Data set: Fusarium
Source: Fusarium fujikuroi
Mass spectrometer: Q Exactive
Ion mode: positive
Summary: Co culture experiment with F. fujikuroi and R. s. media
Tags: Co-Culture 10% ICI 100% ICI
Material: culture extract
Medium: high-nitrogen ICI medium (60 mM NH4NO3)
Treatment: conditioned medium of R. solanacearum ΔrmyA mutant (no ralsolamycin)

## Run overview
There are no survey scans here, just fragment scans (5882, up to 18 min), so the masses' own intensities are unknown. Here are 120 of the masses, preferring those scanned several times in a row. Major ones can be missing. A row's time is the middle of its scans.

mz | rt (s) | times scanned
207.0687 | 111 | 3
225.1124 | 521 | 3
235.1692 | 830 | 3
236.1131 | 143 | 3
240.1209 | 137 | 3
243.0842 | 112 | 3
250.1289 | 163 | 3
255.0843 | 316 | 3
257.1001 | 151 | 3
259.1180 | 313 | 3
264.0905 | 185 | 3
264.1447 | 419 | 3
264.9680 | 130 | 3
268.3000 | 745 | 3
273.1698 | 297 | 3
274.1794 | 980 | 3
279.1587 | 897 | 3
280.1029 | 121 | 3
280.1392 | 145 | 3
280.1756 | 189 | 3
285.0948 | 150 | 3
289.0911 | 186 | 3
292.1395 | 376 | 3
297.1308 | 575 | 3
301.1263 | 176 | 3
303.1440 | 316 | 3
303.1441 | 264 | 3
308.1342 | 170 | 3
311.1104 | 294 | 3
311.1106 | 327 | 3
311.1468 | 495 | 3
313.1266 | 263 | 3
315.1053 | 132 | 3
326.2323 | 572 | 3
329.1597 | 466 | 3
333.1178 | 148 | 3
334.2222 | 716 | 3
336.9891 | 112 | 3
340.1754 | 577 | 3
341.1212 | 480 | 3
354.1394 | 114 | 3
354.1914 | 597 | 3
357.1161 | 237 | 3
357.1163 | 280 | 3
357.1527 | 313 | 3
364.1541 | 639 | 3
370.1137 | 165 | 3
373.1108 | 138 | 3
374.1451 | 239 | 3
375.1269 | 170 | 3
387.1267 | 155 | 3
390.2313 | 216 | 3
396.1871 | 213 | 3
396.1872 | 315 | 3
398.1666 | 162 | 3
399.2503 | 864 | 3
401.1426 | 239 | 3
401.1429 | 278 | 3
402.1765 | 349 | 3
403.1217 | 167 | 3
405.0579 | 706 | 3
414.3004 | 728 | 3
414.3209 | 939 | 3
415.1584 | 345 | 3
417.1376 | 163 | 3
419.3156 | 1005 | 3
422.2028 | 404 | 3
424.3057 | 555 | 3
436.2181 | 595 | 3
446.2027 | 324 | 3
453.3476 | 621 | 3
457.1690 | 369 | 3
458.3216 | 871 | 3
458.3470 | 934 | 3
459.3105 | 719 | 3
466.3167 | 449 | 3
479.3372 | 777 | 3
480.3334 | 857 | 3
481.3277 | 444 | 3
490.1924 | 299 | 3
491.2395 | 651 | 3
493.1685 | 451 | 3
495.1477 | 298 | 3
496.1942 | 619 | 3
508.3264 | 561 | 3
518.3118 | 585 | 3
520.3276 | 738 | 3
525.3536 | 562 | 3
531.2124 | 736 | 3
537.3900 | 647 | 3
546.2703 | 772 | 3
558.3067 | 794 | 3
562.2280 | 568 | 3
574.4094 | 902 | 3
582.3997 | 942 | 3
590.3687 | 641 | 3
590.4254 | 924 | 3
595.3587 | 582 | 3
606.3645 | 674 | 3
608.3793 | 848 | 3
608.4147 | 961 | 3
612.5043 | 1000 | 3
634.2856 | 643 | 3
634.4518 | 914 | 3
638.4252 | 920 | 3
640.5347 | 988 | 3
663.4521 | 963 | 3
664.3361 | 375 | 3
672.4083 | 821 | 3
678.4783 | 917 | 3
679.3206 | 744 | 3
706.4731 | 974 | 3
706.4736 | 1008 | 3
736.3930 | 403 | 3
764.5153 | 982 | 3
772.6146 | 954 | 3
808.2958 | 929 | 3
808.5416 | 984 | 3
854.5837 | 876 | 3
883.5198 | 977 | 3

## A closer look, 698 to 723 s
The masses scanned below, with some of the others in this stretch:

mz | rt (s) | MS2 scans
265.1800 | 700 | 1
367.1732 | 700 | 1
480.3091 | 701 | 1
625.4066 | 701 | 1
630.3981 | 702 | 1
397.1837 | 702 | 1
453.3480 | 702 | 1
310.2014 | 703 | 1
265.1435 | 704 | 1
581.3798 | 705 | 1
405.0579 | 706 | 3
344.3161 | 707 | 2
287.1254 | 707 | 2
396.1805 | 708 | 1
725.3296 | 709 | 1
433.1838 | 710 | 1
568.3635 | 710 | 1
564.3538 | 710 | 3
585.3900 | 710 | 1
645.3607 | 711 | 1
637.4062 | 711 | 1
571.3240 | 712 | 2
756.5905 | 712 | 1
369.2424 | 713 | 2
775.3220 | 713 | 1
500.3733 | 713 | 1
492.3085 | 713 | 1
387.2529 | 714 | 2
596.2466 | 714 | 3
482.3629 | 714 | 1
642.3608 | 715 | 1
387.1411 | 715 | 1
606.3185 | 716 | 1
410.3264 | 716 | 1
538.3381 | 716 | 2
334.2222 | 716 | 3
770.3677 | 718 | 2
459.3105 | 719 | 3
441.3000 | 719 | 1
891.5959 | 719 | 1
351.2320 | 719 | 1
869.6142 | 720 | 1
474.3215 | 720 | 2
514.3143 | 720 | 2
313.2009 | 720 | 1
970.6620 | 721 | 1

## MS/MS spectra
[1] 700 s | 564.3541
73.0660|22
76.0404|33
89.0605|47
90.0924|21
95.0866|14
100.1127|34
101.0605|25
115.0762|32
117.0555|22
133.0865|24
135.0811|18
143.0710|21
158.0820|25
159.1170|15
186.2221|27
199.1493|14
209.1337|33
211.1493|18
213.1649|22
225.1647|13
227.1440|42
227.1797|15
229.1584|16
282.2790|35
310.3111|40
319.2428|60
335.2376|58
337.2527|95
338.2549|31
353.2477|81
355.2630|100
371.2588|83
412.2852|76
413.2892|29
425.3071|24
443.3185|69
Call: Likely formula C31H49NO8 ([M+H]+, ion C31H50NO8+).
Ranked candidates for C31H49NO8 [M+H]+: CC(=O)CCC(=O)OC1CCC2(C)C(C1)CC(O)C1C2CC(O)C2(C)C(C(C)CCC(=O)NCC(=O)O)CCC12 (in silico) 0.12; CC(=O)CCC(=O)OC1CC2C(C(O)CC3CC(O)CCC32C)C2CCC(C(C)CCC(=O)NCC(=O)O)C12C (in silico) 0.03; not listed 0.85
Annotated peaks: 73.0660 = C4H9O+; 76.0404 = C2H6NO2+; 90.0924 = C4H12NO+; 95.0866 = C7H11+; 100.1127 = C6H14N+; 101.0605 = C5H9O2+; 115.0762 = C6H11O2+; 117.0555 = C5H9O3+; 135.0811 = C9H11O+; 158.0820 = C7H12NO3+; 159.1170 = C12H15+; 186.2221 = C12H28N+; 199.1493 = C15H19+; 209.1337 = C16H17+; 211.1493 = C16H19+; 213.1649 = C16H21+; 225.1647 = C17H21+; 227.1440 = C16H19O+; 227.1797 = C17H23+; 229.1584 = C16H21O+; 282.2790 = C18H36NO+; 310.3111 = C20H40NO+; 337.2527 = C24H33O+; 353.2477 = C24H33O2+; 355.2630 = C24H35O2+; 371.2588 = C24H35O3+; 412.2852 = C26H38NO3+; 425.3071 = C28H41O3+; 443.3185 = C28H43O4+

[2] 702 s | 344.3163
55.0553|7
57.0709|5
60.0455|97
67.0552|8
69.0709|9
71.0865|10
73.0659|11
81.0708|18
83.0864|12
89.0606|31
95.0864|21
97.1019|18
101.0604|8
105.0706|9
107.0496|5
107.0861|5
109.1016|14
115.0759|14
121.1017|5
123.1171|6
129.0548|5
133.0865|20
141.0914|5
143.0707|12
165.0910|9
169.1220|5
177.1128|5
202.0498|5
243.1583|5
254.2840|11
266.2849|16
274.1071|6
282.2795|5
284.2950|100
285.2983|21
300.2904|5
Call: Tentatively the lipid Cer 20:0;O2 (C20H41NO3, [M+H]+).
Annotated peaks: 55.0553 = C4H7+; 57.0709 = C4H9+; 60.0455 = C2H6NO+; 67.0552 = C5H7+; 69.0709 = C5H9+; 71.0865 = C5H11+; 73.0659 = C4H9O+; 81.0708 = C6H9+; 83.0864 = C6H11+; 95.0864 = C7H11+; 97.1019 = C7H13+; 101.0604 = C5H9O2+; 105.0706 = C8H9+; 107.0496 = C7H7O+; 107.0861 = C8H11+; 109.1016 = C8H13+; 115.0759 = C6H11O2+; 121.1017 = C9H13+; 123.1171 = C9H15+; 129.0548 = C6H9O3+; 141.0914 = C8H13O2+; 169.1220 = C10H17O2+; 254.2840 = C17H36N+ loss of C3H6O3; 266.2849 = C18H36N+ loss of C2H6O3; 282.2795 = C18H36NO+ loss of C2H6O2; 284.2950 = C18H38NO+ loss of C2H4O2; 300.2904 = C18H38NO2+ loss of C2H4O

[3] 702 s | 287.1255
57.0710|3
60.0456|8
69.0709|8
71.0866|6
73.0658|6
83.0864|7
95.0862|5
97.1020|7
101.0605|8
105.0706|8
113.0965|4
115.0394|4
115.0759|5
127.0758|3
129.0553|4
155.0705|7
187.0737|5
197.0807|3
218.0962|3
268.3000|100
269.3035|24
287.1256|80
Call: Tentative composition C15H20NaO4+. Much of the strong signal is not assigned to this ion.

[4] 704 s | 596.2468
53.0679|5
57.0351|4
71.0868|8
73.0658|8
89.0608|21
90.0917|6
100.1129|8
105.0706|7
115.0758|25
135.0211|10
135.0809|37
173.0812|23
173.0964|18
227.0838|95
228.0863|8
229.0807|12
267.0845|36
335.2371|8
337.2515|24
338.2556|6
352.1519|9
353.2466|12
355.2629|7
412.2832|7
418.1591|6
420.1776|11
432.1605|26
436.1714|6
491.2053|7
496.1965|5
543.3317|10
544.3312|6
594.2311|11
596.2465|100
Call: Low-mass fragments fit 105.0706 C8H9+, 100.1129 C6H14N+, 90.0917 C4H12NO+, 89.0608 C4H9O2+, 73.0658 C4H9O+, 71.0868 C5H11+. Commonly read as 89.0608 (polyethylene glycol unit), though other structures fit. Ranked ion formulas (unconfirmed): C30H39NNaO10+ 0.12.

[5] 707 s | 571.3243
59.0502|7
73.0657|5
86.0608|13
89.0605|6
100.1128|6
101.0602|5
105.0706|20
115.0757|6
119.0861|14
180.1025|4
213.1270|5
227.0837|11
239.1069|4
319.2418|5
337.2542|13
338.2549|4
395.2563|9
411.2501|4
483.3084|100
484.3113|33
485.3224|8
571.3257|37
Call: Low-mass fragments fit 119.0861 C9H11+, 105.0706 C8H9+, 100.1128 C6H14N+, 89.0605 C4H9O2+, 86.0608 C4H8NO+, 73.0657 C4H9O+, 59.0502 C3H7O+.

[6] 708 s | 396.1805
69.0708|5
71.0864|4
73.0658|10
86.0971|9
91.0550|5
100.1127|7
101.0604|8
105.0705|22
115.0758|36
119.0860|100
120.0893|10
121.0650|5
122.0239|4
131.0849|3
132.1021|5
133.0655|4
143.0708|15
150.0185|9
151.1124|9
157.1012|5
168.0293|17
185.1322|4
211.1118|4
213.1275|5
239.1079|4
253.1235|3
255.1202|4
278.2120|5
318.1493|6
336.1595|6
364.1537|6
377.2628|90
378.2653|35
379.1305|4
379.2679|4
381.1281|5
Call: Tentative composition C23H26NO5+. A better scan would help confirm this.
Annotated peaks: 69.0708 = C5H9+; 73.0658 = C4H9O+; 86.0971 = C5H12N+; 91.0550 = C7H7+; 100.1127 = C6H14N+; 101.0604 = C5H9O2+; 105.0705 = C8H9+; 115.0758 = C6H11O2+; 119.0860 = C9H11+; 121.0650 = C8H9O+; 122.0239 = C6H4NO2+; 132.1021 = C6H14NO2+; 150.0185 = C7H4NO3+; 151.1124 = C10H15O+; 157.1012 = C12H13+; 168.0293 = C7H6NO4+; 213.1275 = C15H17O+; 239.1079 = C16H15O2+; 318.1493 = C21H20NO2+ loss of C2H6O3; 336.1595 = C21H22NO3+ loss of C2H4O2; 364.1537 = C22H22NO4+ loss of CH4O

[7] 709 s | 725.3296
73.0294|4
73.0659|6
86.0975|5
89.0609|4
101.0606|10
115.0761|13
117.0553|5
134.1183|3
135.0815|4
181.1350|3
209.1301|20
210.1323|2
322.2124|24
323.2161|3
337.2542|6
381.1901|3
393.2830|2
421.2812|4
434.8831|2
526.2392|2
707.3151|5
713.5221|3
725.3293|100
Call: Low-mass fragments fit 135.0815 C9H11O+, 134.1183 C6H16NO2+, 117.0553 C5H9O3+, 101.0606 C5H9O2+, 89.0609 C4H9O2+, 86.0975 C5H12N+, 73.0659 C4H9O+, 73.0294 C3H5O2+. Commonly read as 89.0609 (polyethylene glycol unit), 86.0975 (leucine or isoleucine immonium), though other structures fit.

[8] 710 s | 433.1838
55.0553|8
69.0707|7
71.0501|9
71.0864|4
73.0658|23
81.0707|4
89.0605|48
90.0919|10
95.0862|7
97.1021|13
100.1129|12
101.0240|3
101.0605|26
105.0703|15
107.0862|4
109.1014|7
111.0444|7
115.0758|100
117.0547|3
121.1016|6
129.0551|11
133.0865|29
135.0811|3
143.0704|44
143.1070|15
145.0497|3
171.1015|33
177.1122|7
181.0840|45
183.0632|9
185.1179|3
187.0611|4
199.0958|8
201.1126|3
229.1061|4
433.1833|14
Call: Tentative composition C21H30NaO8+.
Annotated peaks: 55.0553 = C4H7+; 69.0707 = C5H9+; 71.0501 = C4H7O+; 71.0864 = C5H11+; 73.0658 = C4H9O+; 81.0707 = C6H9+; 89.0605 = C4H9O2+; 95.0862 = C7H11+; 97.1021 = C7H13+; 101.0605 = C5H9O2+; 105.0703 = C8H9+; 109.1014 = C8H13+; 111.0444 = C6H7O2+; 115.0758 = C6H11O2+; 121.1016 = C9H13+; 129.0551 = C6H9O3+; 133.0865 = C6H13O3+; 143.1070 = C8H15O2+; 171.1015 = C9H15O3+; 177.1122 = C8H17O4+; 181.0840 = C8H14NaO3+; 183.0632 = C7H12NaO4+; 199.0958 = C8H16NaO4+; 433.1833 = precursor

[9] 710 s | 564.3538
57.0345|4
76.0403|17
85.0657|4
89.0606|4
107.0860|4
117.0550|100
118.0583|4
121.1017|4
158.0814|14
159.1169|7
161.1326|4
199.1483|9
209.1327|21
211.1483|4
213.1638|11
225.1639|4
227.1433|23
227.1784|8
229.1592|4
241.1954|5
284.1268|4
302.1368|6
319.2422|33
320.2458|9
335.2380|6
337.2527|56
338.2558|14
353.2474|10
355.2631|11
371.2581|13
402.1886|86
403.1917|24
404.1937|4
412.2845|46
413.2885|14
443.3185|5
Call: Likely formula C31H49NO8 ([M+H]+, ion C31H50NO8+). Likely class: Steroids and steroid derivatives.
Annotated peaks: 76.0403 = C2H6NO2+; 85.0657 = C5H9O+; 117.0550 = C5H9O3+; 158.0814 = C7H12NO3+; 159.1169 = C12H15+; 199.1483 = C15H19+; 209.1327 = C16H17+; 211.1483 = C16H19+; 213.1638 = C16H21+; 227.1433 = C16H19O+; 229.1592 = C16H21O+; 241.1954 = C18H25+; 337.2527 = C24H33O+; 353.2474 = C24H33O2+; 355.2631 = C24H35O2+; 371.2581 = C24H35O3+; 412.2845 = C26H38NO3+; 443.3185 = C28H43O4+

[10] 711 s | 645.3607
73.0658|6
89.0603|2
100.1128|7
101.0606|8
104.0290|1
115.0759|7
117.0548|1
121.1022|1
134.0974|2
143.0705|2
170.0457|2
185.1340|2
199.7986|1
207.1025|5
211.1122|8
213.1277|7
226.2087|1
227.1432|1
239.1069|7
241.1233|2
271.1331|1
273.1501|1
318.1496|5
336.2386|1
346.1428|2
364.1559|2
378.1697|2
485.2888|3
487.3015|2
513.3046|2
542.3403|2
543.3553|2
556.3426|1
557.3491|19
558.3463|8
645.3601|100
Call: Tentative composition C34H54NaO10+.
Annotated peaks: 73.0658 = C4H9O+; 101.0606 = C5H9O2+; 115.0759 = C6H11O2+; 117.0548 = C5H9O3+; 121.1022 = C9H13+; 185.1340 = C14H17+; 207.1025 = C12H15O3+; 211.1122 = C15H15O+; 213.1277 = C15H17O+; 227.1432 = C16H19O+; 239.1069 = C16H15O2+; 241.1233 = C16H17O2+; 273.1501 = C17H21O3+; 645.3601 = precursor

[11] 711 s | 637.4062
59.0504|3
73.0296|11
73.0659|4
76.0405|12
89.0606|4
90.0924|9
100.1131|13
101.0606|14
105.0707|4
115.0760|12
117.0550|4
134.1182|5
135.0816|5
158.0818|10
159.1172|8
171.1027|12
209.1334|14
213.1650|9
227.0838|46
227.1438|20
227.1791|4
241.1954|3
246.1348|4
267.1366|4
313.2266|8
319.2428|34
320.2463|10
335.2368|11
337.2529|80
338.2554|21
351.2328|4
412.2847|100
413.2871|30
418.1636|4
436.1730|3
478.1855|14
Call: Tentative composition C34H57N2O9+.
Annotated peaks: 73.0296 = C3H5O2+; 76.0405 = C2H6NO2+; 90.0924 = C4H12NO+; 100.1131 = C6H14N+; 101.0606 = C5H9O2+; 115.0760 = C6H11O2+; 117.0550 = C5H9O3+; 134.1182 = C6H16NO2+; 135.0816 = C9H11O+; 158.0818 = C7H12NO3+; 159.1172 = C12H15+; 171.1027 = C9H15O3+; 209.1334 = C16H17+; 213.1650 = C16H21+; 227.0838 = C13H11N2O2+; 227.1438 = C16H19O+; 246.1348 = C11H20NO5+; 319.2428 = C24H31+; 335.2368 = C24H31O+; 337.2529 = C24H33O+; 412.2847 = C26H38NO3+

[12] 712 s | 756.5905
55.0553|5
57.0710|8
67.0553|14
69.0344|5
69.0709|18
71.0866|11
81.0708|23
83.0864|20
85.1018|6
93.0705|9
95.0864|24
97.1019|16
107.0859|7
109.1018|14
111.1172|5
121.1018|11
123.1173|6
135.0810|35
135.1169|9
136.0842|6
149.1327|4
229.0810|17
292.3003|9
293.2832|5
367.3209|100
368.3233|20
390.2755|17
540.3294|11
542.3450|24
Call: Ion formula C43H83NO7P+; adduct and structure open. Likely class: Glycerophospholipids.
Annotated peaks: 55.0553 = C4H7+; 57.0710 = C4H9+; 67.0553 = C5H7+; 69.0344 = C4H5O+; 69.0709 = C5H9+; 71.0866 = C5H11+; 81.0708 = C6H9+; 83.0864 = C6H11+; 85.1018 = C6H13+; 93.0705 = C7H9+; 95.0864 = C7H11+; 97.1019 = C7H13+; 107.0859 = C8H11+; 109.1018 = C8H13+; 111.1172 = C8H15+; 121.1018 = C9H13+; 123.1173 = C9H15+; 135.0810 = C9H11O+; 135.1169 = C10H15+; 149.1327 = C11H17+; 292.3003 = C20H38N+; 293.2832 = C20H37O+; 367.3209 = C23H43O3+; 390.2755 = C24H38O4+•

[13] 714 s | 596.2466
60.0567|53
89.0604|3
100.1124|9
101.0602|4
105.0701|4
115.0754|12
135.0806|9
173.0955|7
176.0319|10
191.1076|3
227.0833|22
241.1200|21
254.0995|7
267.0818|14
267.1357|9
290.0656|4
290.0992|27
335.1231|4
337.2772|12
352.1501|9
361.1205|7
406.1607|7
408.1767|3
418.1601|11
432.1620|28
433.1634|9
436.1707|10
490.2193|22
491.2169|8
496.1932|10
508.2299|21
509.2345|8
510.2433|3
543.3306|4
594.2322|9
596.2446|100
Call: Low-mass fragments fit 105.0701 C8H9+, 100.1124 C6H14N+, 89.0604 C4H9O2+. Ranked ion formulas (unconfirmed): C30H39NNaO10+ 0.16.

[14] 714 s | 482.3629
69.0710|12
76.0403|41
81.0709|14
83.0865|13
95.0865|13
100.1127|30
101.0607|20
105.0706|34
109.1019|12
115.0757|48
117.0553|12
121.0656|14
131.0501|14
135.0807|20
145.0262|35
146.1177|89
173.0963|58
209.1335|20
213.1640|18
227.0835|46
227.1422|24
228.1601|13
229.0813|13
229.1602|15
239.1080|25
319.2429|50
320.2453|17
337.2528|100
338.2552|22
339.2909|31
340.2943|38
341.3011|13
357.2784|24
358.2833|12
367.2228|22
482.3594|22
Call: Tentative composition C31H48NO3+. This ion alone may not settle the call.
Annotated peaks: 69.0710 = C5H9+; 76.0403 = C2H6NO2+; 81.0709 = C6H9+; 83.0865 = C6H11+; 95.0865 = C7H11+; 100.1127 = C6H14N+; 101.0607 = C5H9O2+; 105.0706 = C8H9+; 109.1019 = C8H13+; 115.0757 = C6H11O2+; 117.0553 = C5H9O3+; 121.0656 = C8H9O+; 131.0501 = C9H7O+; 135.0807 = C9H11O+; 146.1177 = C7H16NO2+; 173.0963 = C12H13O+; 209.1335 = C16H17+; 213.1640 = C16H21+; 228.1601 = C12H22NO3+; 229.1602 = C16H21O+; 239.1080 = C16H15O2+; 319.2429 = C24H31+; 337.2528 = C24H33O+; 339.2909 = C21H39O3+; 357.2784 = C24H37O2+; 482.3594 = precursor

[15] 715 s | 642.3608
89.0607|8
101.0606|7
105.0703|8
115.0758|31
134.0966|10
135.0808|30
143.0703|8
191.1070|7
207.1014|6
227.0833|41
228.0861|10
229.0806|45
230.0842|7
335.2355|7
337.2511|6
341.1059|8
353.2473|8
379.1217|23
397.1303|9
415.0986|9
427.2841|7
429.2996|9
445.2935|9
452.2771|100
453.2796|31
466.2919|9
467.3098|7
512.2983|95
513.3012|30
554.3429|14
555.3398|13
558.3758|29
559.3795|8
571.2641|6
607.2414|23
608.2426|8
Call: Tentative composition C34H53NNaO9+.
Annotated peaks: 101.0606 = C5H9O2+; 105.0703 = C8H9+; 115.0758 = C6H11O2+; 134.0966 = C9H12N+; 135.0808 = C9H11O+; 191.1070 = C12H15O2+; 207.1014 = C12H15O3+; 335.2355 = C22H32NaO+; 337.2511 = C22H34NaO+; 445.2935 = C25H42NaO5+; 452.2771 = C26H39NNaO4+; 512.2983 = C28H43NNaO6+; 558.3758 = C31H53NNaO6+ loss of C3O3

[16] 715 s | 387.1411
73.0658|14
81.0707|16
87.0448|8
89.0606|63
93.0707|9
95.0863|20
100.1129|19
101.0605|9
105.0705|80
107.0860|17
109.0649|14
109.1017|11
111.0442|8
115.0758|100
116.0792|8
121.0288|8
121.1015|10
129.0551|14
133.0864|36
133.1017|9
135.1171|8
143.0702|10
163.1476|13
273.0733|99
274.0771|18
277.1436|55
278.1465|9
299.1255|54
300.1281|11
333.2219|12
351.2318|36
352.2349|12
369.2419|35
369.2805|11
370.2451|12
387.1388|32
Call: Low-mass fragments fit 135.1171 C10H15+, 133.1017 C10H13+, 121.1015 C9H13+, 109.1017 C8H13+, 107.0860 C8H11+, 105.0705 C8H9+, 101.0605 C5H9O2+, 100.1129 C6H14N+, 95.0863 C7H11+, 93.0707 C7H9+, 89.0606 C4H9O2+, 87.0448 C4H7O2+, 81.0707 C6H9+, 73.0658 C4H9O+. Commonly read as 89.0606 (polyethylene glycol unit), though other structures fit.

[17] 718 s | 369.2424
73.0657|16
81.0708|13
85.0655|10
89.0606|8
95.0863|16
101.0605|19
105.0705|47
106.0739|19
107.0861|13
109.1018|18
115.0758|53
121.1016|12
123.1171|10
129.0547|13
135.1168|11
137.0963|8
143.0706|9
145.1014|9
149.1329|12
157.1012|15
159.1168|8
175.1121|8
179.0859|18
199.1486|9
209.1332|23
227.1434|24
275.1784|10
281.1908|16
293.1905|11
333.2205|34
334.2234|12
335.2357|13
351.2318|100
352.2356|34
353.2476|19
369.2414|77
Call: Ion formula C24H33O3+; adduct and structure open.
Annotated peaks: 73.0657 = C4H9O+; 81.0708 = C6H9+; 85.0655 = C5H9O+; 95.0863 = C7H11+; 101.0605 = C5H9O2+; 105.0705 = C8H9+; 107.0861 = C8H11+; 109.1018 = C8H13+; 115.0758 = C6H11O2+; 121.1016 = C9H13+; 123.1171 = C9H15+; 129.0547 = C6H9O3+; 135.1168 = C10H15+; 137.0963 = C9H13O+; 145.1014 = C11H13+; 149.1329 = C11H17+; 157.1012 = C12H13+; 159.1168 = C12H15+; 175.1121 = C12H15O+; 179.0859 = C14H11+; 199.1486 = C15H19+; 209.1332 = C16H17+; 227.1434 = C16H19O+; 281.1908 = C20H25O+ loss of C4H8O2; 293.1905 = C21H25O+ loss of C3H8O2; 333.2205 = C24H29O+ loss of 2 H2O; 351.2318 = C24H31O2+ loss of H2O; 369.2414 = precursor

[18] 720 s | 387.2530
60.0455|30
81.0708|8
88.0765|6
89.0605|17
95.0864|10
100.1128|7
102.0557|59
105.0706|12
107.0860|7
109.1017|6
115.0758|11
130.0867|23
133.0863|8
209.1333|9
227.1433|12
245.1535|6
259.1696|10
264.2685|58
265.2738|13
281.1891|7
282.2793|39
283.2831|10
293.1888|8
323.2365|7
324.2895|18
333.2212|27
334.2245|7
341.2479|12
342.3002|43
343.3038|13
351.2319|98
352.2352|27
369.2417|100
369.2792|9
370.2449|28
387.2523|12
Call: Likely formula C24H34O4 ([M+H]+, ion C24H35O4+). Much of the strong signal is not assigned to this ion.

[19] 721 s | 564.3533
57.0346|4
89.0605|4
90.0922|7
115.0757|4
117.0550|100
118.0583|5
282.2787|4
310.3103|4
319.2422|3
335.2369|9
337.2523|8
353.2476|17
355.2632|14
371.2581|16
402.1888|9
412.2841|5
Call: Ion formula C31H50NO8+; adduct and structure open. Likely class: Steroids and steroid derivatives. A better scan would help confirm this.
Annotated peaks: 90.0922 = C4H12NO+; 117.0550 = C5H9O3+; 282.2787 = C18H36NO+; 337.2523 = C24H33O+; 353.2476 = C24H33O2+; 355.2632 = C24H35O2+; 371.2581 = C24H35O3+

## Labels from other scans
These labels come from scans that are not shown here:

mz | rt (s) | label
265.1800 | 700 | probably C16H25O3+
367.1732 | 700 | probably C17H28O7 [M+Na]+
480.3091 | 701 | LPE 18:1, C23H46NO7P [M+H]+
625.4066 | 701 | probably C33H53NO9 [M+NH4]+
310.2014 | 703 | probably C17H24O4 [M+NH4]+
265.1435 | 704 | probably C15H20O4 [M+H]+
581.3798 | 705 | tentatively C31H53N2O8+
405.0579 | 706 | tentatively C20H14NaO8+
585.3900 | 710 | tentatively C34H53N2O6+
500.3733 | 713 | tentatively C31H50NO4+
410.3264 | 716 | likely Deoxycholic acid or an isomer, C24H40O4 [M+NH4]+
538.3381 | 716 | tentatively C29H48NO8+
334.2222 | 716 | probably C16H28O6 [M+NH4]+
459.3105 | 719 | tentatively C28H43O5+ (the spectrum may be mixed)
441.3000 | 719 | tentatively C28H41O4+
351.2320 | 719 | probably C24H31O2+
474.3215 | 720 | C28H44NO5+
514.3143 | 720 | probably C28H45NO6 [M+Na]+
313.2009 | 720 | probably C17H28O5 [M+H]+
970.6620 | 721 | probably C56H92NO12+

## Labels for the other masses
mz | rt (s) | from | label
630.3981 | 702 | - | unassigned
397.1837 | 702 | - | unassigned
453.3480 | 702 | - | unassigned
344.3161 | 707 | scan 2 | tentatively Cer 20:0;O2, C20H41NO3 [M+H]+
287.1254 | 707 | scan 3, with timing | probably [M+Na]+ of the molecule that gives 265.1435 (C15H20O4)
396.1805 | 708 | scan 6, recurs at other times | tentatively C23H26NO5+ (perhaps background, or a peak's tail)
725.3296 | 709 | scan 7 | unassigned
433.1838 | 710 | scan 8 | tentatively C21H30NaO8+
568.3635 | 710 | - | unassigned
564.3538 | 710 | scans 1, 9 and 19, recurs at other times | probably C31H49NO8 [M+H]+ (perhaps background, or a peak's tail)
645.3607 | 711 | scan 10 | tentatively C34H54NaO10+
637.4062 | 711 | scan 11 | tentatively C34H57N2O9+
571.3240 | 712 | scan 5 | unassigned
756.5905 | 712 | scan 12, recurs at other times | C43H83NO7P+ (perhaps background, or a peak's tail)
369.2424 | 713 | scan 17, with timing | probably [M+H-H2O]+ of the molecule that gives 387.2529 (C24H34O4)
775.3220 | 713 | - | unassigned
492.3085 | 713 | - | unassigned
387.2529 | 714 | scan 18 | probably C24H34O4 [M+H]+ (the spectrum may be mixed)
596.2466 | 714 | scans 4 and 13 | unassigned
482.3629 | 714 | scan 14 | tentatively C31H48NO3+
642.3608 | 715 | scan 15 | tentatively C34H53NNaO9+
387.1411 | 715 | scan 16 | unassigned
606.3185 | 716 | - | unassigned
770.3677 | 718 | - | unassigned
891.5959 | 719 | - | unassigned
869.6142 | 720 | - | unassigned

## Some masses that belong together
- At 704 s, 2 masses probably come from one molecule, C15H20O4: 265.1435 [M+H]+ and 287.1254 [M+Na]+.
- At 714 s, 2 masses probably come from one molecule, C24H34O4: 387.2529 [M+H]+ and 369.2424 [M+H-H2O]+.